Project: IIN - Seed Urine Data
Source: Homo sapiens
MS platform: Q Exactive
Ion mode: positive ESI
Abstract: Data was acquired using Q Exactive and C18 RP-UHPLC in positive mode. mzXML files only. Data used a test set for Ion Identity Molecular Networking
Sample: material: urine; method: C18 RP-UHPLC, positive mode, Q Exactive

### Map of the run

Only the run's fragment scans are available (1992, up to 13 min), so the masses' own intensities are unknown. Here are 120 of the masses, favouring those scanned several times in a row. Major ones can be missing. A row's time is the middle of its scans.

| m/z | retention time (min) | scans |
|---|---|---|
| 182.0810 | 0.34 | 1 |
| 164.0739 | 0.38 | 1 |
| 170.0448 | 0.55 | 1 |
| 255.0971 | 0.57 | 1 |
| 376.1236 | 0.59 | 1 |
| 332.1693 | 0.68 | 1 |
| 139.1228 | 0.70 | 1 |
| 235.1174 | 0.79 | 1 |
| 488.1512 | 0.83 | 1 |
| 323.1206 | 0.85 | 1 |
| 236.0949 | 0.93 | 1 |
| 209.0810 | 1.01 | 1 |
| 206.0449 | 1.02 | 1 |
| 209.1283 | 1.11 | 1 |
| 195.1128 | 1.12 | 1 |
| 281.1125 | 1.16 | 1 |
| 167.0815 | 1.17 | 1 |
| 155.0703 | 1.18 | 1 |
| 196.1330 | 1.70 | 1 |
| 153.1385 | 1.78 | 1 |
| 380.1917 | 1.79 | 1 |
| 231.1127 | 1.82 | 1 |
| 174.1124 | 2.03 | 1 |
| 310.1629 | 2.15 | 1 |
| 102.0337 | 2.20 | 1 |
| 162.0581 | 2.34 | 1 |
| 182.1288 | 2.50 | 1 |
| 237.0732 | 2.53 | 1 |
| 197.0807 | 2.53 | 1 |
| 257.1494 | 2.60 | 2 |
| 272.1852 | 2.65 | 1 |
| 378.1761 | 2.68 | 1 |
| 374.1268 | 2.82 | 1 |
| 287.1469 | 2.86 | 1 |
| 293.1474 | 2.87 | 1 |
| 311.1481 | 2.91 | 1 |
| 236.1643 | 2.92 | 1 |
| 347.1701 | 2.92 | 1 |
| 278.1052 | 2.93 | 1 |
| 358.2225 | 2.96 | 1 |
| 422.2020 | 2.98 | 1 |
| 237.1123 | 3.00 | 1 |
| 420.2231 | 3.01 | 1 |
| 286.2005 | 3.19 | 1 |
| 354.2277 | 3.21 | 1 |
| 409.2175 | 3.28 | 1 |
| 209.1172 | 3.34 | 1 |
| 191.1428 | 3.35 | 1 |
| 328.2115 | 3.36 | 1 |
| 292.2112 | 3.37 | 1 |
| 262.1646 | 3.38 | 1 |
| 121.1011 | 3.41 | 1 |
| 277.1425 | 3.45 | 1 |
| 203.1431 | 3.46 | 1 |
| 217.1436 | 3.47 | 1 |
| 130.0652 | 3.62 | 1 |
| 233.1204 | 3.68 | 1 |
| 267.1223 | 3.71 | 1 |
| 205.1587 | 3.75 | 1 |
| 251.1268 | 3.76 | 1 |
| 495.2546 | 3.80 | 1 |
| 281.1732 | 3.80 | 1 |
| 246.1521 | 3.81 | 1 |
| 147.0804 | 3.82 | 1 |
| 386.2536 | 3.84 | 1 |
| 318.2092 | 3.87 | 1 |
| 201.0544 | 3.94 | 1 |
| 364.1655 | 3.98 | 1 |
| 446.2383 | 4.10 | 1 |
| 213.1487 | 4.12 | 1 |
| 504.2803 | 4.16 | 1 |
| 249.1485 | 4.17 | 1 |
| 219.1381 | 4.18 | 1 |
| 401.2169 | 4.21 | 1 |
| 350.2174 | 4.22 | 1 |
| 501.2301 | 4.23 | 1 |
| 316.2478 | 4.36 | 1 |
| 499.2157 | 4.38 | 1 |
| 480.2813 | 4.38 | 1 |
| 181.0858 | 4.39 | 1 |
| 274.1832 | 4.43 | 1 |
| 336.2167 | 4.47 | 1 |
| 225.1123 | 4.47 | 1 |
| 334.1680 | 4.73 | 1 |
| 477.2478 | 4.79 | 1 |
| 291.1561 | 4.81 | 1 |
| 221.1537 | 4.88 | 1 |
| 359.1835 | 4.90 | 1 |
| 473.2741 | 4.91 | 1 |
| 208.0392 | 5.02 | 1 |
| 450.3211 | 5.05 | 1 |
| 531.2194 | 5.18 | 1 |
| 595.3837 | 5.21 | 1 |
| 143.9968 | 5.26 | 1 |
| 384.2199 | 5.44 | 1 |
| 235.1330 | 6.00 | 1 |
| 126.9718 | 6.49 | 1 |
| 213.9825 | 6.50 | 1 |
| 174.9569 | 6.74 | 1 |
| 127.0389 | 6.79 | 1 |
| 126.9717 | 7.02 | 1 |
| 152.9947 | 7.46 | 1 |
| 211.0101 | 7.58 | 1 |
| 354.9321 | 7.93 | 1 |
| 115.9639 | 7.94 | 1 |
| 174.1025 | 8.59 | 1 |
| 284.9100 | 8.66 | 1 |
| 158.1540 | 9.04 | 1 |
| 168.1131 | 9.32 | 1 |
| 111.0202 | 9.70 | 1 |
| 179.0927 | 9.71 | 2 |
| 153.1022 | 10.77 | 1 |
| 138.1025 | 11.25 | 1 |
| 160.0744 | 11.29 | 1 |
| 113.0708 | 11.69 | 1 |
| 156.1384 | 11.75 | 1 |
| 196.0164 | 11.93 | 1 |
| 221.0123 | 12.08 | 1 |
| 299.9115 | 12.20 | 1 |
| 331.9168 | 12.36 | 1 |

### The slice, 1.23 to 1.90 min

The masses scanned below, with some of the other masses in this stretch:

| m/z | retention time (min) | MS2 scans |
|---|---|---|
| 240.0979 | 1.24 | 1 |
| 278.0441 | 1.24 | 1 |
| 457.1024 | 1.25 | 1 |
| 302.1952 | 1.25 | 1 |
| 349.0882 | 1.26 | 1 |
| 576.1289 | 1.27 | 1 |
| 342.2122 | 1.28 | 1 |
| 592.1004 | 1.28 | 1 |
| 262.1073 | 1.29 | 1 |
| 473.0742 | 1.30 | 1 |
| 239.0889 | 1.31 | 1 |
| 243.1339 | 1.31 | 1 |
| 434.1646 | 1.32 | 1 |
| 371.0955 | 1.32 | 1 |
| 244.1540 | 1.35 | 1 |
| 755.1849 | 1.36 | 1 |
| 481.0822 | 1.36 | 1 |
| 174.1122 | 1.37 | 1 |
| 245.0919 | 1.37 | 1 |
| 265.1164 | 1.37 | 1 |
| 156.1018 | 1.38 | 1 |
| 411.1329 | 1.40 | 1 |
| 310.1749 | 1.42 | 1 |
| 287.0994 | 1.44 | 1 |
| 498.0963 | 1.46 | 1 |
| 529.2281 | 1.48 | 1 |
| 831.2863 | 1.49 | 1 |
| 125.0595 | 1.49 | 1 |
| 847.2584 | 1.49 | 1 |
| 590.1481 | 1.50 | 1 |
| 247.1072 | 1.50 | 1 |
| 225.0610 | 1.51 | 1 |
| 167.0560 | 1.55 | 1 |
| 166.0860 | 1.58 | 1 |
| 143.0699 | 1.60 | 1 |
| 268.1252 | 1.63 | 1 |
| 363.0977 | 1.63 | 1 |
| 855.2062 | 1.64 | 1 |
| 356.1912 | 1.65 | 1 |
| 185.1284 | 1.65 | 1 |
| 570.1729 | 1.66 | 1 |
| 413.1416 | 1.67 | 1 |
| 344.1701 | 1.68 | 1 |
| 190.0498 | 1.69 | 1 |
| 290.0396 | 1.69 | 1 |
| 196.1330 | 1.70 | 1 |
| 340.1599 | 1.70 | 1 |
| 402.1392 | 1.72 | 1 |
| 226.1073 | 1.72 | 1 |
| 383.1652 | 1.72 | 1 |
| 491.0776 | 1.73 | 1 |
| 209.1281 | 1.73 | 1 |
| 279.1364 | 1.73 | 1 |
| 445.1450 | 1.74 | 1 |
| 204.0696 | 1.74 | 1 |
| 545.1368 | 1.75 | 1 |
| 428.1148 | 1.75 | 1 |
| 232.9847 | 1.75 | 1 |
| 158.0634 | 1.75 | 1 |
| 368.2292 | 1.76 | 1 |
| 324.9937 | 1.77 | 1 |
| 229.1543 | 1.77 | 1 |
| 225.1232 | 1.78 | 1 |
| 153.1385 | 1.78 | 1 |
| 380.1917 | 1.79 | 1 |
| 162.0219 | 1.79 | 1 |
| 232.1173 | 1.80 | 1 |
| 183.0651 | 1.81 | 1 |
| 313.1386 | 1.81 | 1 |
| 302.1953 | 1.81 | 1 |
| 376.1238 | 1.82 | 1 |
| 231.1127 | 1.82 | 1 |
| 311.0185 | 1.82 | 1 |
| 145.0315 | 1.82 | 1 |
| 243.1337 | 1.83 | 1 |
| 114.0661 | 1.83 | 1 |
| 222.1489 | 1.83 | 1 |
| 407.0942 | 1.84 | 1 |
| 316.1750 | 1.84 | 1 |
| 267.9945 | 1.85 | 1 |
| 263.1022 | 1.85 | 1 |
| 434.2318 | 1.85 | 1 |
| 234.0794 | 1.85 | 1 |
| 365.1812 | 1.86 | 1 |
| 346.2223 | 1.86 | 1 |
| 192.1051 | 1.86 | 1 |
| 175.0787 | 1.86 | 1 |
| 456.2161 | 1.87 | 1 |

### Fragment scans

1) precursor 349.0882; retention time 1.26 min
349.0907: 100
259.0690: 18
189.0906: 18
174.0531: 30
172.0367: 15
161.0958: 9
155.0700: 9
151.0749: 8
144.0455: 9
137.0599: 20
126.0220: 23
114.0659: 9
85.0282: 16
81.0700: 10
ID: Ranked ion formulas (unconfirmed): C13H21N2O5S2+ 0.14. Fragments with one fitting formula: 114.0659 C4H8N3O+, 85.0282 C4H5O2+, 81.0700 C6H9+.

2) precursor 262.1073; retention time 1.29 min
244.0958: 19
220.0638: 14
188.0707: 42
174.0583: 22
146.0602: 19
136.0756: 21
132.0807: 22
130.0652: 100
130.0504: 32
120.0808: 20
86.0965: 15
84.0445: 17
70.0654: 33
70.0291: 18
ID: Composition C14H16NO4+; not identified further.
Fragment ions:
  244.0958: C14H14NO3+ (H2O lost)
  188.0707: C11H10NO2+ (C3H6O2 lost)
  146.0602: C9H8NO+
  136.0756: C8H10NO+
  132.0807: C9H10N+
  130.0652: C9H8N+
  130.0504: C5H8NO3+
  120.0808: C8H10N+
  84.0445: C4H6NO+
  70.0654: C4H8N+
  70.0291: C3H4NO+

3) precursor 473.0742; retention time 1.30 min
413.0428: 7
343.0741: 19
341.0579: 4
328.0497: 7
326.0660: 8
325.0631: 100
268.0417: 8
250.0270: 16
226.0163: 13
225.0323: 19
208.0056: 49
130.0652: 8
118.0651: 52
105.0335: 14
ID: Fragments with one fitting formula: 130.0652 C9H8N+, 118.0651 C8H8N+.

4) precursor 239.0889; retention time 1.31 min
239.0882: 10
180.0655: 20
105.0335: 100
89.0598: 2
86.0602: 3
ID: C10H16NaO5+; most likely C10H16O5 as [M+Na]+. No structure assigned. This ion alone may not settle the call.
Fragment ions:
  239.0882: C10H16NaO5+ (precursor)
  105.0335: C7H5O+

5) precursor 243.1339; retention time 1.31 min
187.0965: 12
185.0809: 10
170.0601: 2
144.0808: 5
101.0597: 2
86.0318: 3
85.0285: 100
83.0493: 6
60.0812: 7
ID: Composition C11H19N2O4+; not identified further.
Fragment ions:
  187.0965: C9H15O4+ (C2H4N2 lost)
  185.0809: C9H13O4+ (C2H6N2 lost)
  144.0808: C10H10N+
  85.0285: C4H5O2+
  83.0493: C5H7O+
  60.0812: C3H10N+

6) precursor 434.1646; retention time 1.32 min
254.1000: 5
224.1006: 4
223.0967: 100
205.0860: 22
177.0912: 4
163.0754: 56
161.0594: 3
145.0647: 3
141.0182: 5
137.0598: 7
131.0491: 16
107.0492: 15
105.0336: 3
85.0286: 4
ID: C18H28NO11+; most likely C18H24O11 as [M+NH4]+. No structure assigned.
Fragment ions:
  223.0967: C12H15O4+
  205.0860: C12H13O3+
  177.0912: C11H13O2+
  163.0754: C10H11O2+
  141.0182: C6H5O4+
  137.0598: C8H9O2+
  131.0491: C9H7O+
  107.0492: C7H7O+
  85.0286: C4H5O2+

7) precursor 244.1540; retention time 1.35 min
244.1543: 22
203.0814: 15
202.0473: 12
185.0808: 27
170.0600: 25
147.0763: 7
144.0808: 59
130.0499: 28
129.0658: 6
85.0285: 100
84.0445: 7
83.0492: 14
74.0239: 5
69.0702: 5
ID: Lipid: CAR 5:1 (C12H21NO4, [M+H]+).
Fragment ions:
  244.1543: C12H22NO4+ (precursor)
  185.0808: C9H13O4+ (C3H9N lost)
  144.0808: C10H10N+
  130.0499: C5H8NO3+
  85.0285: C4H5O2+
  84.0445: C4H6NO+
  83.0492: C5H7O+
  74.0239: C2H4NO2+
  69.0702: C5H9+

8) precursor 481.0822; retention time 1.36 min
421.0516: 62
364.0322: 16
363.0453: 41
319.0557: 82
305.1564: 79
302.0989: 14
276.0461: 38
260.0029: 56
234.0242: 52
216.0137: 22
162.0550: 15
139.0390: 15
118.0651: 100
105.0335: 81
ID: Fragments with one fitting formula: 139.0390 C7H7O3+, 118.0651 C8H8N+.

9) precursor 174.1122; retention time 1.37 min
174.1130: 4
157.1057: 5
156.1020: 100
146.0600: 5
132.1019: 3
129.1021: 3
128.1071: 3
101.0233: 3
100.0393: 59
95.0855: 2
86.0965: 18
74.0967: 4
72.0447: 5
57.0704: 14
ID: C8H16NO3+; most likely C8H15NO3 as [M+H]+. No structure assigned.
Structure candidates for C8H15NO3 [M+H]+, most likely first:
  4-(butylamino)-4-oxobutanoic acid, CCCCNC(=O)CCC(=O)O 0.10
  none of these 0.90
Fragment ions:
  174.1130: C8H16NO3+ (precursor)
  156.1020: C8H14NO2+ (H2O lost)
  100.0393: C4H6NO2+ (C4H10O lost)
  86.0965: C5H12N+ (C3H4O3 lost)
  74.0967: C4H12N+
  72.0447: C3H6NO+
  57.0704: C4H9+

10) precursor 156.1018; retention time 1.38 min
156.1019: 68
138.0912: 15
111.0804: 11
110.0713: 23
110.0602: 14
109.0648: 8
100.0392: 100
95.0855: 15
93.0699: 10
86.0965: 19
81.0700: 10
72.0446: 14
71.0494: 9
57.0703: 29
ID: Appears at about the same time as scan 9, and the two masses fit one molecule, C8H15NO3, as [M+H]+ there and [M+H-H2O]+ here. That would make the ion C8H14NO2+.
Fragment ions:
  156.1019: C8H14NO2+ (precursor)
  138.0912: C8H12NO+ (H2O lost)
  111.0804: C7H11O+ (CH3NO lost)
  110.0602: C6H8NO+ (C2H6O lost)
  109.0648: C7H9O+ (CH5NO lost)
  100.0392: C4H6NO2+ (C4H8 lost)
  95.0855: C7H11+ (CH3NO2 lost)
  93.0699: C7H9+ (CH5NO2 lost)
  86.0965: C5H12N+ (C3H2O2 lost)
  81.0700: C6H9+ (C2H5NO2 lost)
  72.0446: C3H6NO+ (C5H8O lost)
  71.0494: C4H7O+ (C4H7NO lost)
  57.0703: C4H9+ (C4H5NO2 lost)

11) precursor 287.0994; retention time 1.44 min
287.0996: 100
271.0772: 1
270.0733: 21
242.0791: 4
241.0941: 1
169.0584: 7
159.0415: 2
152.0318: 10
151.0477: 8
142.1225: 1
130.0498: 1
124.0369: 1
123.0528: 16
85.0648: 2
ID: Level 2: Phenylacetylglutamine | C13H16N2O4 | [M+Na]+ | NC(=O)CCC(NC(=O)Cc1ccccc1)C(=O)O. Class: Organic acids and derivatives / Carboxylic acids and derivatives.
Fragment ions:
  287.0996: C13H16N2NaO4+ (precursor)
  270.0733: C13H13NNaO4+ (NH3 lost)
  169.0584: C5H10N2NaO3+
  152.0318: C5H7NNaO3+
  151.0477: C5H8N2NaO2+
  123.0528: C4H8N2NaO+

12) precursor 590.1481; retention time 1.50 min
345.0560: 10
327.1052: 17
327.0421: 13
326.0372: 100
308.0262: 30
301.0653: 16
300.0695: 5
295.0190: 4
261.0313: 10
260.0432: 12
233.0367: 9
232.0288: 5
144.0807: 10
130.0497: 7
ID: Fragments with one fitting formula: 144.0807 C10H10N+, 130.0497 C5H8NO3+.

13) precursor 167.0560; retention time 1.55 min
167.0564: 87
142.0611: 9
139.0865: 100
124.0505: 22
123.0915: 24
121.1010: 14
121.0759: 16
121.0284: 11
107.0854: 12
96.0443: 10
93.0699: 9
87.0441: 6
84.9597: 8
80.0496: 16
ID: C6H7N4O2+; most likely C6H6N4O2 as [M+H]+. No structure assigned.

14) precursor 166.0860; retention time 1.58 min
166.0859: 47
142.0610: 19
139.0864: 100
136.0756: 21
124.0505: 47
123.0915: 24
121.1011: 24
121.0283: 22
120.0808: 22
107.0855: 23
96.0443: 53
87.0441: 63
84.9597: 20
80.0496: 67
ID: Composition C9H12NO2+; not identified further.
Fragment ions:
  166.0859: C9H12NO2+ (precursor)
  136.0756: C8H10NO+ (CH2O lost)
  121.0283: C7H5O2+ (C2H7N lost)
  120.0808: C8H10N+ (CH2O2 lost)
  107.0855: C8H11+ (CHNO2 lost)
  96.0443: C5H6NO+ (C4H6O lost)
  87.0441: C4H7O2+ (C5H5N lost)
  80.0496: C5H6N+ (C4H6O2 lost)

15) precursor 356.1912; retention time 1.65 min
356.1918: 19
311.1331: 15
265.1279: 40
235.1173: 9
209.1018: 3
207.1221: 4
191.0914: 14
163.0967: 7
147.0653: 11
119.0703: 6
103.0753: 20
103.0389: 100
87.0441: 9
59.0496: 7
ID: [M+NH4]+ of C14H26O9, probably CCOC(=O)COCCOCCOCCOCCOCC(=O)O.
Structure candidates for C14H26O9 [M+NH4]+, most likely first:
  CCOC(=O)COCCOCCOCCOCCOCC(=O)O 0.70
  none of these 0.30
Fragment ions:
  356.1918: C14H30NO9+ (precursor)
  311.1331: C12H23O9+ (C2H7N lost)
  265.1279: C11H21O7+ (*COCCOCCOCCOCCOCC(=O)O)
  235.1173: C10H19O6+
  191.0914: C8H15O5+
  163.0967: C7H15O4+ (*COCCOCC(=O)OCC)
  147.0653: C6H11O4+
  119.0703: C5H11O3+ (*COCC(=O)OCC)
  103.0753: C5H11O2+
  103.0389: C4H7O3+
  87.0441: C4H7O2+ (*CC(=O)OCC)
  59.0496: C3H7O+

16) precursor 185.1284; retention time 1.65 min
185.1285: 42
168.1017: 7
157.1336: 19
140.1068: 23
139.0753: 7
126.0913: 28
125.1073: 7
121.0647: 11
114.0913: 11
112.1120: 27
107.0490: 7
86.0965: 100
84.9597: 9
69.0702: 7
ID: Composition C9H17N2O2+; not identified further.
Fragment ions:
  185.1285: C9H17N2O2+ (precursor)
  168.1017: C9H14NO2+ (NH3 lost)
  157.1336: C8H17N2O+ (CO lost)
  140.1068: C8H14NO+ (CH3NO lost)
  139.0753: C8H11O2+ (CH6N2 lost)
  126.0913: C7H12NO+ (C2H5NO lost)
  125.1073: C7H13N2+ (C2H4O2 lost)
  121.0647: C8H9O+
  114.0913: C6H12NO+ (C3H5NO lost)
  112.1120: C7H14N+ (C2H3NO2 lost)
  107.0490: C7H7O+
  86.0965: C5H12N+ (C4H5NO2 lost)
  69.0702: C5H9+

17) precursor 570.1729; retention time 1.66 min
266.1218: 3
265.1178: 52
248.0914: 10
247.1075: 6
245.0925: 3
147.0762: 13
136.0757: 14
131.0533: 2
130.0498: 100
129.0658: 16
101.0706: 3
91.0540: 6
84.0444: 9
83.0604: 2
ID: Fragments with one fitting formula: 147.0762 C5H11N2O3+, 136.0757 C8H10NO+, 130.0498 C5H8NO3+, 129.0658 C5H9N2O2+, 91.0540 C7H7+, 84.0444 C4H6NO+.

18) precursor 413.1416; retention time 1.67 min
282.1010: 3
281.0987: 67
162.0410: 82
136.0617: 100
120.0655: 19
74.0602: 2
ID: Putatively N6-Threonylcarbamoyladenosine (C15H20N6O8, [M+H]+): CC(O)C(NC(=O)Nc1ncnc2c1ncn2C1OC(CO)C(O)C1O)C(=O)O.
Fragment ions:
  281.0987: C10H13N6O4+ (*n1cnc2c(NC(=O)NC(C(=O)O)C(C)O)ncnc21)
  162.0410: C6H4N5O+
  136.0617: C5H6N5+ protonated adenine
  120.0655: C4H10NO3+ (*NC(C(=O)O)C(C)O)
  74.0602: C3H8NO+

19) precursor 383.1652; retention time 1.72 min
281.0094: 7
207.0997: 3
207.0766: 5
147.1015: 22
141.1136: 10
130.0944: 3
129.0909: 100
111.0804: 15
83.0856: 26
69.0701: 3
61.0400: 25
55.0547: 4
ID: Ranked ion formulas (unconfirmed): C14H27N2O10+ 0.31. Fragments with one fitting formula: 147.1015 C7H15O3+, 141.1136 C6H13N4+, 129.0909 C7H13O2+, 111.0804 C7H11O+, 83.0856 C6H11+.

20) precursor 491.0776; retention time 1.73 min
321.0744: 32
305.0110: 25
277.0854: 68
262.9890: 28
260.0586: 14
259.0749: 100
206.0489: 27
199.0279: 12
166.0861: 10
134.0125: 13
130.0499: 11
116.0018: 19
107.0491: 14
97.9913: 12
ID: Fragments with one fitting formula: 130.0499 C5H8NO3+, 107.0491 C7H7O+.

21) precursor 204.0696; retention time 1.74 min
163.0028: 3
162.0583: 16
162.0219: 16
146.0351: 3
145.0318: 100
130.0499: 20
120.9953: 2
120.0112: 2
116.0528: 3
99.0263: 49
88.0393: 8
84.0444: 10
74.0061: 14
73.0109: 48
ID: [M+H]+ of C8H13NO3S; best candidate, uncertain: N-acetyl-S-allylcysteine, C=CCSCC(NC(C)=O)C(=O)O. Class: Carboxylic acids and derivatives.
Structure candidates for C8H13NO3S [M+H]+, most likely first:
  N-acetyl-S-allylcysteine, C=CCSCC(NC(C)=O)C(=O)O 0.53
  none of these 0.47
Fragment ions:
  162.0583: C6H12NO2S+ (C2H2O lost)
  162.0219: C5H8NO3S+ (C3H6 lost)
  145.0318: C6H9O2S+ (C2H5NO lost)
  130.0499: C5H8NO3+ (C3H6S lost)
  99.0263: C5H7S+
  88.0393: C3H6NO2+
  84.0444: C4H6NO+
  74.0061: C2H4NS+
  73.0109: C3H5S+

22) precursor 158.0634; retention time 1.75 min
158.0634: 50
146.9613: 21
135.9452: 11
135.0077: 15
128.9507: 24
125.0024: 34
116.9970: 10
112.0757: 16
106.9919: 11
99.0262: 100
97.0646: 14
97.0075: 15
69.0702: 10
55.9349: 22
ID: Fragments with one fitting formula: 112.0757 C6H10NO+, 97.0646 C6H9O+, 69.0702 C5H9+.

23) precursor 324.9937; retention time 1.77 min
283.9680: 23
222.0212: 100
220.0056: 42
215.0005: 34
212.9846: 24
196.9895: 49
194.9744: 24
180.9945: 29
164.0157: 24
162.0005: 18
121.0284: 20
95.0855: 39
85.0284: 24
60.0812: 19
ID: Probably not a sample metabolite as such: iron adduct ion, FeC11H13N2O4S+.

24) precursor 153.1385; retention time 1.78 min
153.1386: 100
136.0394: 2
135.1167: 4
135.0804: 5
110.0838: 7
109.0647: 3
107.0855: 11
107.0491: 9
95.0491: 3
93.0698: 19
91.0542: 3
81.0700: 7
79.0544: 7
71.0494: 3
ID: Ion formula probably C9H17N2+.
Fragment ions:
  153.1386: C9H17N2+ (precursor)
  107.0855: C8H11+ (CH6N2 lost)
  93.0698: C7H9+ (C2H8N2 lost)
  81.0700: C6H9+ (C3H8N2 lost)
  79.0544: C6H7+ (C3H10N2 lost)

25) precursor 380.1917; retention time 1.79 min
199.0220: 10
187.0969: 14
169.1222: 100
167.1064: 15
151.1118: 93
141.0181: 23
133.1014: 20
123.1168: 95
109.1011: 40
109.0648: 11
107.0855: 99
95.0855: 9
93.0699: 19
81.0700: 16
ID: C16H30NO9+; most likely C16H26O9 as [M+NH4]+. No structure assigned.
Fragment ions:
  187.0969: C9H15O4+
  169.1222: C10H17O2+
  167.1064: C10H15O2+
  151.1118: C10H15O+
  141.0181: C6H5O4+
  133.1014: C10H13+
  123.1168: C9H15+
  109.1011: C8H13+
  109.0648: C7H9O+
  107.0855: C8H11+
  95.0855: C7H11+
  93.0699: C7H9+
  81.0700: C6H9+

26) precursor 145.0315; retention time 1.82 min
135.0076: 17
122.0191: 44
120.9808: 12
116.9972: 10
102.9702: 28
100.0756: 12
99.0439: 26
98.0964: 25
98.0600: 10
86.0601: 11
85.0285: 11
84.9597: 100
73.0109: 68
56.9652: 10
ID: Composition C6H9O2S+; not identified further. May be an in-source fragment. Much of the strong signal is not assigned to this ion.

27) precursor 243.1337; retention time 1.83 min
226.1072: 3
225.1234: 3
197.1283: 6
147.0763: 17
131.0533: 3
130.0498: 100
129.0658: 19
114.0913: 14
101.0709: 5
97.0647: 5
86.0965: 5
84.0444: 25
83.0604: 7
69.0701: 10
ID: C11H19N2O4+; most likely C11H18N2O4 as [M+H]+. No structure assigned.
Fragment ions:
  197.1283: C10H17N2O2+ (CH2O2 lost)
  147.0763: C5H11N2O3+ (C6H8O lost)
  130.0498: C5H8NO3+
  129.0658: C5H9N2O2+
  114.0913: C6H12NO+
  101.0709: C4H9N2O+
  97.0647: C6H9O+
  86.0965: C5H12N+
  84.0444: C4H6NO+
  83.0604: C4H7N2+
  69.0701: C5H9+

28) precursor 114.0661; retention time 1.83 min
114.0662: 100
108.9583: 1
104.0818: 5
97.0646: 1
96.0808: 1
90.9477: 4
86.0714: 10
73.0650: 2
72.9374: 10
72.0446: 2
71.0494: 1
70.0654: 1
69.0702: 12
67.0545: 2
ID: Ion formula probably C4H8N3O+. A better scan would help confirm this.

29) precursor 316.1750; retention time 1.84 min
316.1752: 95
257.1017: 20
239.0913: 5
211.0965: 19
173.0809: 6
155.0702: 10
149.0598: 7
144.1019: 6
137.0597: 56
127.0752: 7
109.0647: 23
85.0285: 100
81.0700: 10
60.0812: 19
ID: CAR 8:2;O2, C15H25NO6, [M+H]+; acylcarnitine by its class-specific fragments.
Fragment ions:
  316.1752: C15H26NO6+ (precursor)
  257.1017: C12H17O6+ (C3H9N lost)
  239.0913: C12H15O5+
  211.0965: C11H15O4+
  173.0809: C8H13O4+
  155.0702: C8H11O3+
  149.0598: C9H9O2+
  144.1019: C7H14NO2+
  137.0597: C8H9O2+
  127.0752: C7H11O2+
  109.0647: C7H9O+
  85.0285: C4H5O2+
  81.0700: C6H9+
  60.0812: C3H10N+

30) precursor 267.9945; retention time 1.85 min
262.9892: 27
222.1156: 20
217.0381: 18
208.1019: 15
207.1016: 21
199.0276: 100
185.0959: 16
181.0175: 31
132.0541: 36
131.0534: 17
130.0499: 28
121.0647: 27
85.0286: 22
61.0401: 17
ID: Unknown.

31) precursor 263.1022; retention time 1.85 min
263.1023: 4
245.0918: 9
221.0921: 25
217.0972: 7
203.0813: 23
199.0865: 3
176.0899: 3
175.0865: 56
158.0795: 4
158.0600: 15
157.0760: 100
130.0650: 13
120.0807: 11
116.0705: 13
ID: C13H15N2O4+; most likely C13H14N2O4 as [M+H]+. No structure assigned.
Structure candidates for C13H14N2O4 [M+H]+, most likely first:
  CC(=O)N1C(C(=O)O)CC2(O)c3ccccc3NC12 0.40
  2-acetamido-3-(2-oxo-1,3-dihydroindol-3-yl)propanoic acid, CC(=O)NC(CC1C(=O)Nc2ccccc21)C(=O)O 0.16
  none of these 0.44
Fragment ions:
  263.1023: C13H15N2O4+ (precursor)
  245.0918: C13H13N2O3+ (H2O lost)
  221.0921: C11H13N2O3+ (C2H2O lost)
  217.0972: C12H13N2O2+ (CH2O2 lost)
  203.0813: C11H11N2O2+ (C2H4O2 lost)
  175.0865: C10H11N2O+ (C3H4O3 lost)
  158.0600: C10H8NO+
  157.0760: C10H9N2+
  130.0650: C9H8N+
  120.0807: C8H10N+
  116.0705: C5H10NO2+

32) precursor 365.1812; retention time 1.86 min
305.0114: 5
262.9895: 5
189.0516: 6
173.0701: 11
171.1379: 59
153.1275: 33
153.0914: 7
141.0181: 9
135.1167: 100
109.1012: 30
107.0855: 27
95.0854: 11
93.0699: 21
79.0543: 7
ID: C16H29O9+; most likely C16H28O9 as [M+H]+. No structure assigned.
Fragment ions:
  171.1379: C10H19O2+
  153.1275: C10H17O+
  153.0914: C9H13O2+
  141.0181: C6H5O4+
  135.1167: C10H15+
  109.1012: C8H13+
  107.0855: C8H11+
  95.0854: C7H11+
  93.0699: C7H9+
  79.0543: C6H7+

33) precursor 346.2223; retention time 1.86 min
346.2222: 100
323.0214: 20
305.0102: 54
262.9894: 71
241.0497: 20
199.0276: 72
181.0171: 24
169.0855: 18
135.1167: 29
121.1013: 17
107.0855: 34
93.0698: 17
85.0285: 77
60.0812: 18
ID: Fragments are those of a acylcarnitine. Mass fits CAR 10:1;O2, C17H31NO6, as [M+H]+.
Fragment ions:
  346.2222: C17H32NO6+ (precursor)
  169.0855: C9H13O3+
  135.1167: C10H15+
  121.1013: C9H13+
  107.0855: C8H11+
  93.0698: C7H9+
  85.0285: C4H5O2+
  60.0812: C3H10N+

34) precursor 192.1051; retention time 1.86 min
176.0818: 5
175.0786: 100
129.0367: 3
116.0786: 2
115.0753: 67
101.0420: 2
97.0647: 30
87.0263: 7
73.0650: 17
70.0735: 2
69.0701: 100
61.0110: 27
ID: Composition C8H18NO2S+; not identified further.
Fragment ions:
  175.0786: C8H15O2S+ (NH3 lost)
  115.0753: C6H11O2+ (C2H7NS lost)
  97.0647: C6H9O+
  87.0263: C4H7S+
  73.0650: C4H9O+
  69.0701: C5H9+
  61.0110: C2H5S+

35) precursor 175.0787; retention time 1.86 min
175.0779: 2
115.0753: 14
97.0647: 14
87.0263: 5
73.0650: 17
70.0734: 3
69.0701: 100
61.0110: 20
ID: Composition C8H15O2S+; not identified further.
Fragment ions:
  175.0779: C8H15O2S+ (precursor)
  115.0753: C6H11O2+ (C2H4S lost)
  97.0647: C6H9O+ (C2H6OS lost)
  87.0263: C4H7S+ (C4H8O2 lost)
  73.0650: C4H9O+
  69.0701: C5H9+
  61.0110: C2H5S+

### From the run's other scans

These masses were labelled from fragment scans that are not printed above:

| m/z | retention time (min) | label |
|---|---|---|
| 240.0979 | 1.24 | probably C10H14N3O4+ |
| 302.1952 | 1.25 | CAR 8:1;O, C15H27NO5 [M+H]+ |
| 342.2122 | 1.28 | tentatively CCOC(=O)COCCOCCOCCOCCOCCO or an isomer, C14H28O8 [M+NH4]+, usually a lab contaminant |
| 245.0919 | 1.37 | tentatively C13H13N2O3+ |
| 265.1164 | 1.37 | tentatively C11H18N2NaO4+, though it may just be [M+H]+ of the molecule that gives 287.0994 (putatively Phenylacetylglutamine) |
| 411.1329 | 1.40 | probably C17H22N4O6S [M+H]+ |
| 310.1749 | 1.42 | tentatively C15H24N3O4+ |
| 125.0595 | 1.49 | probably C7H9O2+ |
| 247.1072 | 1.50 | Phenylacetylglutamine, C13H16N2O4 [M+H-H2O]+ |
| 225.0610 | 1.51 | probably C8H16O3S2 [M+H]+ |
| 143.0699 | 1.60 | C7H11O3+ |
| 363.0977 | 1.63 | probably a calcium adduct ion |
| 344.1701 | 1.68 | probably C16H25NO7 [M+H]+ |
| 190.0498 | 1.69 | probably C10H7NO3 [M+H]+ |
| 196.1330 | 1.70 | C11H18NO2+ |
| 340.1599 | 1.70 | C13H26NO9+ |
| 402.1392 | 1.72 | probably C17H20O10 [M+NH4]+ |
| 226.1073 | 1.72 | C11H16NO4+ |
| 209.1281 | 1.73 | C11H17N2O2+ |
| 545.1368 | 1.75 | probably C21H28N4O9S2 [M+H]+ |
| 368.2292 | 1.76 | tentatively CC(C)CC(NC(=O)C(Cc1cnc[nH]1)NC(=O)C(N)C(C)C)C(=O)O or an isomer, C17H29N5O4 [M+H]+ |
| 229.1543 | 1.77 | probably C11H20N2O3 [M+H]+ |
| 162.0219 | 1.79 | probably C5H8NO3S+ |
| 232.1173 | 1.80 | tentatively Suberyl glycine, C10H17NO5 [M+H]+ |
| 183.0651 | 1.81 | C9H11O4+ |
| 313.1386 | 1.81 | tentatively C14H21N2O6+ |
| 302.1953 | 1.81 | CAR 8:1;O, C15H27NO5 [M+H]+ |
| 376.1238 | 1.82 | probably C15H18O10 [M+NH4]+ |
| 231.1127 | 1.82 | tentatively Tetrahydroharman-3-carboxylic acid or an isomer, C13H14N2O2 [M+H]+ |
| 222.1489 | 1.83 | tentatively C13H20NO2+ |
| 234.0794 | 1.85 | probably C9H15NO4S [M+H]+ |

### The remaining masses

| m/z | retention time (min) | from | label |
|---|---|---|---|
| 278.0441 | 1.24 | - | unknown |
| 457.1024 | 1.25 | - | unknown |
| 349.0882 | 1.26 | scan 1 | unknown |
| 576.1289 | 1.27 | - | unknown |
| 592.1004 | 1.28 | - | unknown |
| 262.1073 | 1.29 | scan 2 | C14H16NO4+ |
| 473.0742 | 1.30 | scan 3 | unknown |
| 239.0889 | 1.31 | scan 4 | probably C10H16O5 [M+Na]+ |
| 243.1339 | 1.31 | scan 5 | C11H19N2O4+ |
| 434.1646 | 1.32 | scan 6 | probably C18H24O11 [M+NH4]+ |
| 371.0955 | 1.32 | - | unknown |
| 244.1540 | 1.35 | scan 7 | CAR 5:1, C12H21NO4 [M+H]+ |
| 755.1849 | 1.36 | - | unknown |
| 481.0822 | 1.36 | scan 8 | unknown |
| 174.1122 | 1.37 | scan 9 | probably C8H15NO3 [M+H]+ |
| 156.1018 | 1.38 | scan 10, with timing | probably [M+H-H2O]+ of the molecule that gives 174.1122 (C8H15NO3) |
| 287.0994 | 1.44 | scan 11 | putatively Phenylacetylglutamine, C13H16N2O4 [M+Na]+ |
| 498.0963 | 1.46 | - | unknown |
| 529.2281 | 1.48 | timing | probably [2M+H]+ of the molecule that gives 287.0994 (putatively Phenylacetylglutamine) |
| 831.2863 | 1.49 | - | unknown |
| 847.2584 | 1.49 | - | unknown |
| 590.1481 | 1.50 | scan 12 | unknown |
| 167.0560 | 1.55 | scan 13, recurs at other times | probably C6H6N4O2 [M+H]+ (perhaps background, or a peak's tail) |
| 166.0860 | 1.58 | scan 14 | C9H12NO2+ |
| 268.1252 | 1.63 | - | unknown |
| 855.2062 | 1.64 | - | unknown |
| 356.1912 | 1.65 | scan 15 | likely CCOC(=O)COCCOCCOCCOCCOCC(=O)O, C14H26O9 [M+NH4]+, usually a lab contaminant |
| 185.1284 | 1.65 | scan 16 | C9H17N2O2+ |
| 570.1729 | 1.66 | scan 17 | unknown |
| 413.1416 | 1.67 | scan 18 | putatively N6-Threonylcarbamoyladenosine, C15H20N6O8 [M+H]+ |
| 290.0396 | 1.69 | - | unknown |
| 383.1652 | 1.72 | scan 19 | unknown |
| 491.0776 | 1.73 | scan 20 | unknown |
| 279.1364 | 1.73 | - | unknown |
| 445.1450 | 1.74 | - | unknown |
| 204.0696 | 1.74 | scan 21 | tentatively N-acetyl-S-allylcysteine, C8H13NO3S [M+H]+ |
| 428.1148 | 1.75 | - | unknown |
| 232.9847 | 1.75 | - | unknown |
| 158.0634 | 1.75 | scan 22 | unknown |
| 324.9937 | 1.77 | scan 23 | probably an iron adduct ion |
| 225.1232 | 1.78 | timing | probably [M+H-H2O]+ of the molecule that gives 243.1337 (C11H18N2O4) |
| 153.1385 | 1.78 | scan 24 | tentatively C9H17N2+ |
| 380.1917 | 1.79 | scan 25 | probably C16H26O9 [M+NH4]+ |
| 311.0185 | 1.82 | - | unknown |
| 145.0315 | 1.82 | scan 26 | probably C6H9O2S+ (the spectrum may be mixed) |
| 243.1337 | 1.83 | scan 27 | probably C11H18N2O4 [M+H]+ |
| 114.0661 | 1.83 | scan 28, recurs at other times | tentatively C4H8N3O+ (perhaps background, or a peak's tail) |
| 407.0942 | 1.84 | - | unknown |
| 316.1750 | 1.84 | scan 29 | CAR 8:2;O2, C15H25NO6 [M+H]+ |
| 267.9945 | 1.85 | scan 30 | unknown |
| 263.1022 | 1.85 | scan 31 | probably C13H14N2O4 [M+H]+ |
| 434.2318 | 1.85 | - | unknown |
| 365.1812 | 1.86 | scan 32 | probably C16H28O9 [M+H]+ |
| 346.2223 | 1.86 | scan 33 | CAR 10:1;O2, C17H31NO6 [M+H]+ |
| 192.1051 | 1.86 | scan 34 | C8H18NO2S+ |
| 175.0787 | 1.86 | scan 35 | C8H15O2S+ |
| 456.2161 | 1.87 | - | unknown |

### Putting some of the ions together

- At 1.37 min, 2 masses probably come from one molecule, C8H15NO3: 174.1122 [M+H]+ and 156.1018 [M+H-H2O]+.
- At 1.44 min, 2 masses probably come from one molecule, putatively Phenylacetylglutamine (C13H16N2O4): 287.0994 [M+Na]+ and 529.2281 [2M+H]+.
- At 1.83 min, 2 masses probably come from one molecule, C11H18N2O4: 243.1337 [M+H]+ and 225.1232 [M+H-H2O]+.